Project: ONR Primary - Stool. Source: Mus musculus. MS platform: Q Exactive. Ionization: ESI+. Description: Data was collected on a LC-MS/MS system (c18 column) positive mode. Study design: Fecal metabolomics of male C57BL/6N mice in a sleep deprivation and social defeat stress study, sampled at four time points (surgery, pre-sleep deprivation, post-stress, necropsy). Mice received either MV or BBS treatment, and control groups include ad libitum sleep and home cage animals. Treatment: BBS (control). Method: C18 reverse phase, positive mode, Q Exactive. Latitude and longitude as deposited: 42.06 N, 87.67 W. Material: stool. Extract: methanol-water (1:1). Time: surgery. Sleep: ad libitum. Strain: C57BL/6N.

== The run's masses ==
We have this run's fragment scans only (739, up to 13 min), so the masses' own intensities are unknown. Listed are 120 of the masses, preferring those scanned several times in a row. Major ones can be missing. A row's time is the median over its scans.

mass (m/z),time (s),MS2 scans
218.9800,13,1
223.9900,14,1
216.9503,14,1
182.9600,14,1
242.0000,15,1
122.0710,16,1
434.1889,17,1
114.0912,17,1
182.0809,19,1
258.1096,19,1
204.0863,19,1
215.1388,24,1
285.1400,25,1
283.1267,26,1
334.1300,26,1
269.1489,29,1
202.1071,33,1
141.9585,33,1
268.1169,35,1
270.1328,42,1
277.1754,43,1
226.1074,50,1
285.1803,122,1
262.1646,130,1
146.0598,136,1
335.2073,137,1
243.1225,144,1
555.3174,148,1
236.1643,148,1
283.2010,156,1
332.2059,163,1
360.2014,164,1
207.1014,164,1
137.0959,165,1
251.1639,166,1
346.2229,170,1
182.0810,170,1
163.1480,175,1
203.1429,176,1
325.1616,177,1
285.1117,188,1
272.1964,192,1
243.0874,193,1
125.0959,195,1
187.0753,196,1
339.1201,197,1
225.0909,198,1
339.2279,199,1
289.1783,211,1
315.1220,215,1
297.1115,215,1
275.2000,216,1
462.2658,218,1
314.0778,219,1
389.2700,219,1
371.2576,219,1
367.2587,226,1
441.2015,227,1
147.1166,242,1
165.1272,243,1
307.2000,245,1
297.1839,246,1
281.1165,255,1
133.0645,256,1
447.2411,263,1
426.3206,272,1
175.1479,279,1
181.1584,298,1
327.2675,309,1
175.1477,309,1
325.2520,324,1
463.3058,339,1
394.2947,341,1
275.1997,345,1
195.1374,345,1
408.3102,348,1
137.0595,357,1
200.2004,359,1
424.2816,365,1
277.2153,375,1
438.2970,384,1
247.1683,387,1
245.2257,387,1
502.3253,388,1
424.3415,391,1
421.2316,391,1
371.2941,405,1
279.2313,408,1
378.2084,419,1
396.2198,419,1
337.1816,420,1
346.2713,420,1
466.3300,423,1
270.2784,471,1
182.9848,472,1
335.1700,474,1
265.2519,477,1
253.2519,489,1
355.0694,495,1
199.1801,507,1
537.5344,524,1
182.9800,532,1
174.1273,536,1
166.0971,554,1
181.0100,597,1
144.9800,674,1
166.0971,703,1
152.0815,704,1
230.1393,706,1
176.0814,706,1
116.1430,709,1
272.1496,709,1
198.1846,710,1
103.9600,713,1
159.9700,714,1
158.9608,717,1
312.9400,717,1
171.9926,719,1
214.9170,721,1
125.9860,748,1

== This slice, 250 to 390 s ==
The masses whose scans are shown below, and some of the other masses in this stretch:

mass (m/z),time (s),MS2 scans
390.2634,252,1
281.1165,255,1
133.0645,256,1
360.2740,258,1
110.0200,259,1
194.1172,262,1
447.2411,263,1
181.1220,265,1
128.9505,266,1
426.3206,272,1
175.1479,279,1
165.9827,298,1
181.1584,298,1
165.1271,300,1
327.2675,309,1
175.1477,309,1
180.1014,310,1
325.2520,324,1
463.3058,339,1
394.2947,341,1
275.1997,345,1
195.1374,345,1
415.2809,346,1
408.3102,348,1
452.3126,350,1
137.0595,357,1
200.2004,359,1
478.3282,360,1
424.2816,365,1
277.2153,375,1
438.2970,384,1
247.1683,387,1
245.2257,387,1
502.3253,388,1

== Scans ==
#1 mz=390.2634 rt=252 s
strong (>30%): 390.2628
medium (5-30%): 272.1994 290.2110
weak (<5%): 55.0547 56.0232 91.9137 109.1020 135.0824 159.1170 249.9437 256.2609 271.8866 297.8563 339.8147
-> Tentative composition C23H36NO4+. This scan alone may not settle the call.

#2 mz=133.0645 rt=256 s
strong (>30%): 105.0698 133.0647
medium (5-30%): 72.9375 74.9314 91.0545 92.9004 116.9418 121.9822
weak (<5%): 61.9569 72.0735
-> Composition C9H9O+; not identified further. This scan alone may not settle the call.
Annotated peaks: 133.0647 = precursor; 105.0698 = C8H9+; 91.0545 = C7H7+
Candidates, with the chance of each: indan-2-one, O=C1Cc2ccccc2C1 as [M+H]+ (0.05); Phenylacetylcarbinol, CC(=O)C(O)c1ccccc1 as [M+H-H2O]+ (0.05); none of these (0.90)

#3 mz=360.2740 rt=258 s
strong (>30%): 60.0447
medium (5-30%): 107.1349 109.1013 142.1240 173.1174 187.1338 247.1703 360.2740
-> Likely formula C19H37NO5 ([M+H]+, ion C19H38NO5+).
Annotated peaks: 360.2740 = precursor; 173.1174 = C9H17O3+; 109.1013 = C8H13+; 60.0447 = C2H6NO+

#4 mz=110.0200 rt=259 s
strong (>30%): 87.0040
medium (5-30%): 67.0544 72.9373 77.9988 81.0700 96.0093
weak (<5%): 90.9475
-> No formula scored well. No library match.

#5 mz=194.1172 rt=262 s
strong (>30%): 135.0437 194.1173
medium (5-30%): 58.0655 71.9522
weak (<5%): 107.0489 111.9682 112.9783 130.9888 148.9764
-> Tentatively (4-carboxyphenyl)methyl-trimethylazanium, C[N+](C)(C)Cc1ccc(C(=O)O)cc1 or a related isomer (C11H16NO2, [M]+).
Annotated peaks: 194.1173 = precursor; 135.0437 = C8H7O2+; 107.0489 = C7H7O+; 58.0655 = C3H8N+
Candidates for C11H16NO2 [M]+, with the chance of each: (4-carboxyphenyl)methyl-trimethylazanium, C[N+](C)(C)Cc1ccc(C(=O)O)cc1 (0.50); (3-carboxyphenyl)methyl-trimethylazanium, C[N+](C)(C)Cc1cccc(C(=O)O)c1 (0.06); none of these (0.44)

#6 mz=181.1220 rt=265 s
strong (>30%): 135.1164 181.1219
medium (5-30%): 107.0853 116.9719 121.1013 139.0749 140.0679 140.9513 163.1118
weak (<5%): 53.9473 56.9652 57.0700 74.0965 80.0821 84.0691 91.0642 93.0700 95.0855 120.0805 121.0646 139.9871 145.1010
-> Mass differences fit H2O to 163.1118, C3H6 to 139.0749, CH2O2 to 135.1164, C2H4O2 to 121.1013. Small ions: 163.1118 C11H15O+, 135.1164 C10H15+, 121.1013 C9H13+, 121.0646 C8H9O+, 120.0805 C8H10N+, 107.0853 C8H11+, 95.0855 C7H11+, 93.0700 C7H9+, 74.0965 C4H12N+, 57.0700 C4H9+. No formula scored well. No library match.

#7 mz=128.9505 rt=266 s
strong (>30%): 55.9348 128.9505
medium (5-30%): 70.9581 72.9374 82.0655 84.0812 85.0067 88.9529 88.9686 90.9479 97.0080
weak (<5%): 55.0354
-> Reads as inorganic or metal-containing ion.

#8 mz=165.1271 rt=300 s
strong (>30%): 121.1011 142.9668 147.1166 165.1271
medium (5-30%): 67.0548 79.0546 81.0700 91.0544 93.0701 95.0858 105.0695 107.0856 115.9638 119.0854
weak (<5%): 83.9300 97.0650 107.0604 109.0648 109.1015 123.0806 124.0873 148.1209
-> Composition C11H17O+; not identified further. May be an in-source fragment.
Annotated peaks: 165.1271 = precursor; 147.1166 = C11H15+; 121.1011 = C9H13+; 119.0854 = C9H11+; 109.1015 = C8H13+; 109.0648 = C7H9O+; 107.0856 = C8H11+; 105.0695 = C8H9+; 97.0650 = C6H9O+; 95.0858 = C7H11+; 93.0701 = C7H9+; 91.0544 = C7H7+; 81.0700 = C6H9+; 79.0546 = C6H7+; 67.0548 = C5H7+

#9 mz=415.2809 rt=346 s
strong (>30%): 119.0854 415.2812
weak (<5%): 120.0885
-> Likely formula C24H40O4 ([M+Na]+, ion C24H40NaO4+).
Annotated peaks: 415.2812 = precursor; 119.0854 = C9H11+
Candidates for C24H40O4 [M+Na]+, with the chance of each: Deoxycholic acid, CC(CCC(=O)O)C1CCC2C3CCC4CC(O)CCC4(C)C3CC(O)C12C (0.10); CCCCC(C)CC(O)C=CC1C(O)CC2C=C(CCCCC(=O)OC)CC21 (0.05); Hyodeoxycholic acid, CC(CCC(=O)O)C1CCC2C3CC(O)C4CC(O)CCC4(C)C3CCC12C (0.05); ChenoDeoxyCholic acid, CC(CCC(=O)O)C1CCC2C3C(O)CC4CC(O)CCC4(C)C3CCC12C (0.03); COC(=O)CC(C)C1CCC2C3C(O)CC4CC(O)CCC4(C)C3CCC12C (0.03); none of these (0.74)

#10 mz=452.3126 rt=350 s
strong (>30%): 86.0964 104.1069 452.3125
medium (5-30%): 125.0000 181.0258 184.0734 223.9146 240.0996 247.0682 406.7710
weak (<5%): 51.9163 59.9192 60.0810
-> Likely formula C22H46NO6P ([M+H]+, ion C22H47NO6P+). Class: Glycerophospholipids.
Annotated peaks: 452.3125 = precursor; 240.0996 = C8H19NO5P+; 184.0734 = C5H15NO4P+; 181.0258 = C5H10O5P+; 125.0000 = C2H6O4P+; 104.1069 = C5H14NO+; 86.0964 = C5H12N+; 60.0810 = C3H10N+

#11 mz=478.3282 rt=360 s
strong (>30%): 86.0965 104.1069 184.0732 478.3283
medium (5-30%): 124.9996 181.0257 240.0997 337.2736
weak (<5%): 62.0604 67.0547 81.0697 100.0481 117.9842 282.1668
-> Tentatively the lipid LPC O-16:2 (C24H48NO6P, [M+H]+).
Annotated peaks: 478.3283 = precursor; 337.2736 = C21H37O3+; 240.0997 = C8H19NO5P+; 184.0732 = C5H15NO4P+; 181.0257 = C5H10O5P+; 124.9996 = C2H6O4P+; 104.1069 = C5H14NO+; 86.0965 = C5H12N+; 81.0697 = C6H9+

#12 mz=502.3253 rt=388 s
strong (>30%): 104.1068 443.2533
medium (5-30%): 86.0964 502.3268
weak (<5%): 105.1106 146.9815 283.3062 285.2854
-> Likely formula C24H50NO6P ([M+Na]+, ion C24H50NNaO6P+).
Annotated peaks: 502.3268 = precursor; 443.2533 = C21H41NaO6P+; 104.1068 = C5H14NO+; 86.0964 = C5H12N+

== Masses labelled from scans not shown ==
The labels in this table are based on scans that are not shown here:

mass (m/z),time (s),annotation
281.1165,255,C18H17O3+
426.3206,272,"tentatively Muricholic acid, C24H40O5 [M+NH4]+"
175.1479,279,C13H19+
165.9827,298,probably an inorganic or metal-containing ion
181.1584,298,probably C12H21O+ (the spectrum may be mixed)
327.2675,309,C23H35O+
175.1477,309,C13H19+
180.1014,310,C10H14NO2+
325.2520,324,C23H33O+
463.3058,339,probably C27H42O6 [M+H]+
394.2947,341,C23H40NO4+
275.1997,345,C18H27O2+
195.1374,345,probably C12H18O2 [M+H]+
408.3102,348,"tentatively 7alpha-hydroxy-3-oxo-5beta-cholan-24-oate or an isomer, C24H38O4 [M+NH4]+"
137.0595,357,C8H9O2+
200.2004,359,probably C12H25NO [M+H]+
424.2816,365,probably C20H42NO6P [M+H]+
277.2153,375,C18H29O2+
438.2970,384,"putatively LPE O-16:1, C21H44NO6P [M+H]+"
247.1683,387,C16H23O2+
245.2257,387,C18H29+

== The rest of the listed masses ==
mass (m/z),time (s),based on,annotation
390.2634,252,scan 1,tentatively C23H36NO4+
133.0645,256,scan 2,probably C9H9O+
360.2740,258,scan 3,probably C19H37NO5 [M+H]+
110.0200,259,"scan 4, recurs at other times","unknown (perhaps background, or a peak's tail)"
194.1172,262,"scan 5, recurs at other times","tentatively (4-carboxyphenyl)methyl-trimethylazanium or an isomer, C11H16NO2 [M]+, usually a lab contaminant (perhaps background, or a peak's tail)"
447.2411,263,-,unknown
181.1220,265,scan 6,unknown
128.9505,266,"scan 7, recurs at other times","probably an inorganic or metal-containing ion (perhaps background, or a peak's tail)"
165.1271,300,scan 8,C11H17O+
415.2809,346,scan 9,probably C24H40O4 [M+Na]+
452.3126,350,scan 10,probably C22H46NO6P [M+H]+
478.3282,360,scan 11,"tentatively LPC O-16:2, C24H48NO6P [M+H]+"
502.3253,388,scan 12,probably C24H50NO6P [M+Na]+